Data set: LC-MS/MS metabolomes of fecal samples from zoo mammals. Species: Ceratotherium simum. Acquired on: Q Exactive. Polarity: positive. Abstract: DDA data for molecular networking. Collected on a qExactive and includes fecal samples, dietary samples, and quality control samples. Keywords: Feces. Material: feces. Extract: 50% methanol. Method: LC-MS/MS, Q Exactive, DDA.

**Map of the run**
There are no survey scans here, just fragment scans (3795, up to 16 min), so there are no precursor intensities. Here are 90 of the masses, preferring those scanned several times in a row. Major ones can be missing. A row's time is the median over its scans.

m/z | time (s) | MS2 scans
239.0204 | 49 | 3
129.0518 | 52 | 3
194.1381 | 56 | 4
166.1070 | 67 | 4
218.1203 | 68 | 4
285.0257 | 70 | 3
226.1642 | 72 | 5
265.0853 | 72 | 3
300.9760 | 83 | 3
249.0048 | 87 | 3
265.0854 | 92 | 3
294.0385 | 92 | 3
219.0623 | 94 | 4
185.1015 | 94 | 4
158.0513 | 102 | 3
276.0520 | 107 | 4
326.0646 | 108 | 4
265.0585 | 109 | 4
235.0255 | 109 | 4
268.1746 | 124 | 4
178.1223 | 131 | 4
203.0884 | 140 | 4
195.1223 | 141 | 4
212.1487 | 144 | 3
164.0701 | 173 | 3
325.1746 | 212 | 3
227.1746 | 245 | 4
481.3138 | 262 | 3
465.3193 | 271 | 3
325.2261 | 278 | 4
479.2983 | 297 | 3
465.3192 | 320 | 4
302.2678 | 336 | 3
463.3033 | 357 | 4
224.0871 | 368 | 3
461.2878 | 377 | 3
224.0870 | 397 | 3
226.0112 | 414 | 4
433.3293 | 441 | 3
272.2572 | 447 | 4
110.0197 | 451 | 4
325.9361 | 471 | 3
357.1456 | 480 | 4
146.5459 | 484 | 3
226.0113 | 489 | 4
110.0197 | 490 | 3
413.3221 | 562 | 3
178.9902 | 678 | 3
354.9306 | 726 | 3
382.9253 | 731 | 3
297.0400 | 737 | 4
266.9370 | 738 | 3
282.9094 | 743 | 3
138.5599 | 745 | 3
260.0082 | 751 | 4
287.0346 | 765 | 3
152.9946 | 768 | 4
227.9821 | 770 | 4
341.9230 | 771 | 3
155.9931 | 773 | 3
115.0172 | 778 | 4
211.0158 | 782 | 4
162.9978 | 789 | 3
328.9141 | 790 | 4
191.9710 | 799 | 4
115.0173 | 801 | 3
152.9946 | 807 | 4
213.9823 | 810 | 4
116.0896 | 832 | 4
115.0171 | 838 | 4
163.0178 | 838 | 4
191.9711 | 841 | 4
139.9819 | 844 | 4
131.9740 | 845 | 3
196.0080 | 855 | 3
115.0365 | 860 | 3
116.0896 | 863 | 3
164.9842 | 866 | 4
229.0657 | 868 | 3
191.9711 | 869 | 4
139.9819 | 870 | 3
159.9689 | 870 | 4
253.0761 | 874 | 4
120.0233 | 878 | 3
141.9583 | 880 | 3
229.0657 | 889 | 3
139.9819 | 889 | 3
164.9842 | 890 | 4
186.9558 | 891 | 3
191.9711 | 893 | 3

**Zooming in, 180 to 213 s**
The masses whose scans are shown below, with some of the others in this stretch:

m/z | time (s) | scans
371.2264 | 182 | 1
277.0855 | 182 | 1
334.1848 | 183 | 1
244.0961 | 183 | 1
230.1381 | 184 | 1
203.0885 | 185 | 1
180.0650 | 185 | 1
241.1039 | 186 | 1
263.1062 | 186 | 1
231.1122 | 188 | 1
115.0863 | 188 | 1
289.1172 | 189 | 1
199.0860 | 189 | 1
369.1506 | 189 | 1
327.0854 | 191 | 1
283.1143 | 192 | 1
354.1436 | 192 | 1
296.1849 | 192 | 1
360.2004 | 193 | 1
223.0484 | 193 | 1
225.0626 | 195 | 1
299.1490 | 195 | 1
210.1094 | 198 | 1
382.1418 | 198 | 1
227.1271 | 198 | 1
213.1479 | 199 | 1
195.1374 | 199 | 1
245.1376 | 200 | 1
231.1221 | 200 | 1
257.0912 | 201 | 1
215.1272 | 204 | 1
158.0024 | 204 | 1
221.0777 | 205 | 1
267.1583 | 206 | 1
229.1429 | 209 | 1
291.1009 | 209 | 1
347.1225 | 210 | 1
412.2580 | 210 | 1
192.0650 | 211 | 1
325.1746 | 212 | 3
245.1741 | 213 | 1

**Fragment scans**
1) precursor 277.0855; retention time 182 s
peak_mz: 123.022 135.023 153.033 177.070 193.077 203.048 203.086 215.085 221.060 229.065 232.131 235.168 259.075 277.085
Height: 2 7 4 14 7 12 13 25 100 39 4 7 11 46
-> Formula only (level 4): ion C18H13O3+; adduct uncertain.
Peak formulas, by exact mass: 277.085: precursor | 259.075: C18H11O2+ | 229.065: C17H9O+ | 221.060: C15H9O2+ | 215.085: C17H11+ | 203.086: C16H11+ | 177.070: C14H9+

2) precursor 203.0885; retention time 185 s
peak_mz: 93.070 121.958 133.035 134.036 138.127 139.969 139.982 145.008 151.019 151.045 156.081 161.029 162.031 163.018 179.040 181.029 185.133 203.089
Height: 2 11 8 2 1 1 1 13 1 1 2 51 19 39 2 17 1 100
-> Best ion formula, uncertain: C7H16NaO5+. Another ion of the same compound would help confirm this. Much of the strong signal is not assigned to this ion.

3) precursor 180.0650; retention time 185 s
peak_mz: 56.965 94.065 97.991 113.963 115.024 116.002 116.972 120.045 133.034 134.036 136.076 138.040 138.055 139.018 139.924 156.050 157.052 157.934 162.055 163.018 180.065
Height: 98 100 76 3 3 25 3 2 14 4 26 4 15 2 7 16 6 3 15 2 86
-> Likely 4-Acetamidobenzoic acid, CC(=O)Nc1ccc(C(=O)O)cc1 (C9H9NO3, [M+H]+).

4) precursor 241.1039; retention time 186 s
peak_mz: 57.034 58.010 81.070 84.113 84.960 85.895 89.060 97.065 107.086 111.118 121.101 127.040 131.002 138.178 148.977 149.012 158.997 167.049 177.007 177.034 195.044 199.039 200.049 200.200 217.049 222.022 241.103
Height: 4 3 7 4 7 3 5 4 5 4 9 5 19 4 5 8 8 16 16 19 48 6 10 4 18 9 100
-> Low-mass fragments fit 97.065 C6H9O+, 89.060 C4H9O2+, 81.070 C6H9+, 57.034 C3H5O+.

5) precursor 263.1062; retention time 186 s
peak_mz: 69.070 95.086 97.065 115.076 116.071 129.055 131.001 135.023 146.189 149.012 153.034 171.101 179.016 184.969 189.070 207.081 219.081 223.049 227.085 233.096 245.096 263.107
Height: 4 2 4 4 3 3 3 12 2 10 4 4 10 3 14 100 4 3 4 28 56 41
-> The ion is best explained as C18H15O2+.
Peak formulas, by exact mass: 263.107: precursor | 245.096: C18H13O+ | 233.096: C17H13O+ | 219.081: C16H11O+ | 207.081: C15H11O+ | 189.070: C15H9+ | 97.065: C6H9O+

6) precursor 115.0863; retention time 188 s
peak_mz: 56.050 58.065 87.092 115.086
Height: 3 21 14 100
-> [M+H]+ of C5H10N2O; best candidate, uncertain: 1,3-Dimethyl-2-imidazolidinone, CN1CCN(C)C1=O. Confidence 0.68.
Possible structures for C5H10N2O [M+H]+ (probability): 1,3-Dimethyl-2-imidazolidinone, CN1CCN(C)C1=O: 0.68 | 1-methylpiperazin-2-one, CN1CCNCC1=O: 0.07 | not listed: 0.25
Peak formulas, by exact mass: 115.086: precursor | 87.092: C4H11N2+ | 58.065: C3H8N+ | 56.050: C3H6N+

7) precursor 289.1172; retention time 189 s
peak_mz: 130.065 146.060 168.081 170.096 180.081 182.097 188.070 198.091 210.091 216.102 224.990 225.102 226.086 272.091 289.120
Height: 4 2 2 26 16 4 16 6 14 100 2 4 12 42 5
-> [M+H]+ of C15H16N2O4; best candidate, uncertain: O=C(O)CCC1NC(C(=O)O)Cc2c1[nH]c1ccccc21. Confidence 0.59.
Possible structures for C15H16N2O4 [M+H]+ (probability): O=C(O)CCC1NC(C(=O)O)Cc2c1[nH]c1ccccc21: 0.59 | O=C(O)CCC1(C(=O)O)NCCc2c1[nH]c1ccccc21: 0.04 | not listed: 0.37
Peak formulas, by exact mass: 289.120: precursor | 272.091: C15H14NO4+ | 226.086: C14H12NO2+ | 216.102: C13H14NO2+ | 210.091: C14H12NO+ | 198.091: C13H12NO+ | 188.070: C11H10NO2+ | 182.097: C13H12N+ | 180.081: C13H10N+ | 170.096: C12H12N+ | 130.065: C9H8N+

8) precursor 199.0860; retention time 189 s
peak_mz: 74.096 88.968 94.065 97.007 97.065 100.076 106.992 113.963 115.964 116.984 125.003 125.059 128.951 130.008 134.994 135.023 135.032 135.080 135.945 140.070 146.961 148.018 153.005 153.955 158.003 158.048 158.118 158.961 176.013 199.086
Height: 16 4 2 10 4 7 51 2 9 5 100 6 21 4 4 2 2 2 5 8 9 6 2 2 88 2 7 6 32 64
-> Low-mass fragments fit 74.096 C4H12N+.

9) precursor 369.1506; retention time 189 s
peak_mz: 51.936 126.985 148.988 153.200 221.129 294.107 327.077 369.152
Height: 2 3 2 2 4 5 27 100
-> Best ion formula, uncertain: C16H26NaO8+. Another ion of the same compound would help confirm this.

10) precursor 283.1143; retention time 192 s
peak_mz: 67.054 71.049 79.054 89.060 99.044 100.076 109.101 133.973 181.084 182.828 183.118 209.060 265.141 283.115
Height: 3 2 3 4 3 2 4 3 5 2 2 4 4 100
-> Best ion formula, uncertain: C12H20NaO6+. Confidence 0.79.
Possible structures for C12H20O6 [M+Na]+ (probability): CC1(C)OCC(C2OC3OC(C)(C)OC3C2O)O1: 0.24 | CC1(C)OC2COC3(COC(C)(C)O3)C(O)C2O1: 0.08 | not listed: 0.68
Peak formulas, by exact mass: 283.115: precursor | 181.084: C8H14NaO3+ | 109.101: C8H13+ | 99.044: C5H7O2+ | 89.060: C4H9O2+ | 79.054: C6H7+ | 71.049: C4H7O+ | 67.054: C5H7+

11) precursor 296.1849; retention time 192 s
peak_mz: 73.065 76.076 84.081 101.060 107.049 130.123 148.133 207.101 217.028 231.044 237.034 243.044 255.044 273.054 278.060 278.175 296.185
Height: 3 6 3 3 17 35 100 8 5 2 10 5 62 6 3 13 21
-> Likely formula C16H25NO4 ([M+H]+, ion C16H26NO4+). Confidence 0.96. Class: Phenols.
Peak formulas, by exact mass: 296.185: precursor | 278.175: C16H24NO3+ | 207.101: C12H15O3+ | 148.133: C7H18NO2+ | 130.123: C7H16NO+ | 107.049: C7H7O+ | 76.076: C3H10NO+

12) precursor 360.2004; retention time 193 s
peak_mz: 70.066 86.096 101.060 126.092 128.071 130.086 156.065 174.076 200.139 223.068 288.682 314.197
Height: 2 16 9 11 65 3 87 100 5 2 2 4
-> Ion formula C17H30NO7+; adduct and structure open. Confidence 0.97.
Peak formulas, by exact mass: 174.076: C7H12NO4+ | 156.065: C7H10NO3+ | 128.071: C6H10NO2+ | 126.092: C7H12NO+ | 101.060: C5H9O2+ | 86.096: C5H12N+

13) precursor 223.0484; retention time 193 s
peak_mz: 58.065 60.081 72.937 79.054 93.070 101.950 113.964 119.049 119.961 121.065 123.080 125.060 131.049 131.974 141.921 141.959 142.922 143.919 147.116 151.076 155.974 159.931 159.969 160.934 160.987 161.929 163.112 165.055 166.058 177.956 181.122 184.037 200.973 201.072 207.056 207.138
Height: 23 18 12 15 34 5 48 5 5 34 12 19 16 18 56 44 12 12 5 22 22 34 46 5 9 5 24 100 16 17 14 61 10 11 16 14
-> Low-mass fragments fit 60.081 C3H10N+, 58.065 C3H8N+.

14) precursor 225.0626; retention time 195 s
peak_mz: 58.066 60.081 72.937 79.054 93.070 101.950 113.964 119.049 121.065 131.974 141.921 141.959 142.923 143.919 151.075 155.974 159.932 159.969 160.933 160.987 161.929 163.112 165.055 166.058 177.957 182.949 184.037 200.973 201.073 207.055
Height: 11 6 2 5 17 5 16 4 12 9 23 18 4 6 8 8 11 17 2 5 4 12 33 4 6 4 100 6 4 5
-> Ranked ion formulas (unconfirmed): C6H14N2O5P+ 0.54. If right, neutral C6H13N2O5P, [M+H]+. Assuming C6H14N2O5P+: peaks explained: 184.037 C4H11NO5P+, 79.054 C6H7+, 60.081 C3H10N+, 58.066 C3H8N+.

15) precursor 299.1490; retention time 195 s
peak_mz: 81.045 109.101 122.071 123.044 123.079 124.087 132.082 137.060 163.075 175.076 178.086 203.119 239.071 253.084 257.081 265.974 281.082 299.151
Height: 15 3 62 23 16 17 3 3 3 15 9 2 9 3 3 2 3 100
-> C16H19N4O2+ fits the precursor's mass; [M+H]+ of C16H18N4O2. Structure not assigned.
Peak formulas, by exact mass: 299.151: precursor | 178.086: C10H12NO2+ | 175.076: C11H11O2+ | 163.075: C10H11O2+ | 137.060: C8H9O2+ | 132.082: C9H10N+ | 124.087: C6H10N3+ | 123.079: C6H9N3+• | 123.044: C7H7O2+ | 122.071: C6H8N3+ | 109.101: C8H13+ | 81.045: C4H5N2+

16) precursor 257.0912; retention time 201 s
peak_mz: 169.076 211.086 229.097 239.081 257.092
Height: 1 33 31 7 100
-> Likely formula C14H12N2O3 ([M+H]+, ion C14H13N2O3+). Confidence 0.99.
Peak formulas, by exact mass: 257.092: precursor | 239.081: C14H11N2O2+ | 229.097: C13H13N2O2+ | 211.086: C13H11N2O+

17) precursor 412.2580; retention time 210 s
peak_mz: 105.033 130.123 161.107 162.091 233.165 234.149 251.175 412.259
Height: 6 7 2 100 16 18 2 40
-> Likely formula C24H33N3O3 ([M+H]+, ion C24H34N3O3+). Confidence 0.94. Class: Benzene and substituted derivatives.
Possible structures for C24H33N3O3 [M+H]+ (probability): NCCCN(CCCCN(CCCO)C(=O)c1ccccc1)C(=O)c1ccccc1 (in silico): 0.11 | not listed: 0.89
Peak formulas, by exact mass: 412.259: precursor | 234.149: C14H20NO2+ | 233.165: C14H21N2O+ | 162.091: C10H12NO+ | 130.123: C7H16NO+ | 105.033: C7H5O+

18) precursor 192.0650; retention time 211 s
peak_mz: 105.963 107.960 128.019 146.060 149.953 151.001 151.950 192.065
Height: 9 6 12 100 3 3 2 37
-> Likely formula C10H9NO3 ([M+H]+, ion C10H10NO3+). Confidence 0.97.
Possible structures for C10H9NO3 [M+H]+ (probability): 5-hydroxyindole-3-acetic acid, O=C(O)Cc1c[nH]c2ccc(O)cc12: 0.21 | (2-oxo-2,3-dihydro-1H-indol-3-yl)acetic acid, O=C(O)CC1C(O)=Nc2ccccc21: 0.09 | not listed: 0.70
Peak formulas, by exact mass: 192.065: precursor | 146.060: C9H8NO+

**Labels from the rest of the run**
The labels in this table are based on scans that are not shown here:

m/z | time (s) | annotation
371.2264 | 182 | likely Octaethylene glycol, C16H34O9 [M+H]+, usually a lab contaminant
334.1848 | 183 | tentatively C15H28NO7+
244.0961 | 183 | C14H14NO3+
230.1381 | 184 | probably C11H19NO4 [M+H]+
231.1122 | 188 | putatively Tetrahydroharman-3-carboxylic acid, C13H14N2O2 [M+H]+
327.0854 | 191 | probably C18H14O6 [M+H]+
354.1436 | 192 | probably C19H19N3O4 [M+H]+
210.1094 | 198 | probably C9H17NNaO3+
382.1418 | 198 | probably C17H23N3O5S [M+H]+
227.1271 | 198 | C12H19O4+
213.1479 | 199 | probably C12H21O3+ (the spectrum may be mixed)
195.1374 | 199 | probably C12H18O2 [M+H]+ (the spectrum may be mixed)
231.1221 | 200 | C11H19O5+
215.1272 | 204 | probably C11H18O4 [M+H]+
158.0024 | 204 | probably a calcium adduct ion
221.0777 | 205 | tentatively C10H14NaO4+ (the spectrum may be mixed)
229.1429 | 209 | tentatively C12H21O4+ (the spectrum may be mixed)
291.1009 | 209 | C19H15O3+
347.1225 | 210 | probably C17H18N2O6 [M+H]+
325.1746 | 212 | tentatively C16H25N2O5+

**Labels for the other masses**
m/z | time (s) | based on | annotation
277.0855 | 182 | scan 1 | C18H13O3+
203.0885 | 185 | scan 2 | tentatively C7H16NaO5+ (the spectrum may be mixed)
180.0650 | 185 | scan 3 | likely 4-Acetamidobenzoic acid, C9H9NO3 [M+H]+
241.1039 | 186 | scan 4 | no label
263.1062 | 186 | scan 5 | C18H15O2+
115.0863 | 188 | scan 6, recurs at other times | tentatively 1,3-Dimethyl-2-imidazolidinone, C5H10N2O [M+H]+ (perhaps background, or a peak's tail)
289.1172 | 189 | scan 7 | tentatively O=C(O)CCC1NC(C(=O)O)Cc2c1[nH]c1ccccc21, C15H16N2O4 [M+H]+
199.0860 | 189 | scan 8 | no label
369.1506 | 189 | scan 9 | tentatively C16H26NaO8+
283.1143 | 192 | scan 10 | tentatively C12H20NaO6+
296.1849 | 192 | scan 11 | probably C16H25NO4 [M+H]+
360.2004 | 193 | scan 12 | C17H30NO7+
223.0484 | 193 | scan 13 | no label
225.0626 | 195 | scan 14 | no label
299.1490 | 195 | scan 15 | probably C16H18N4O2 [M+H]+
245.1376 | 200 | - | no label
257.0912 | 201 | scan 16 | probably C14H12N2O3 [M+H]+
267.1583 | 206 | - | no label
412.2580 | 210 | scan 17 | probably C24H33N3O3 [M+H]+
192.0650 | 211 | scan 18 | probably C10H9NO3 [M+H]+
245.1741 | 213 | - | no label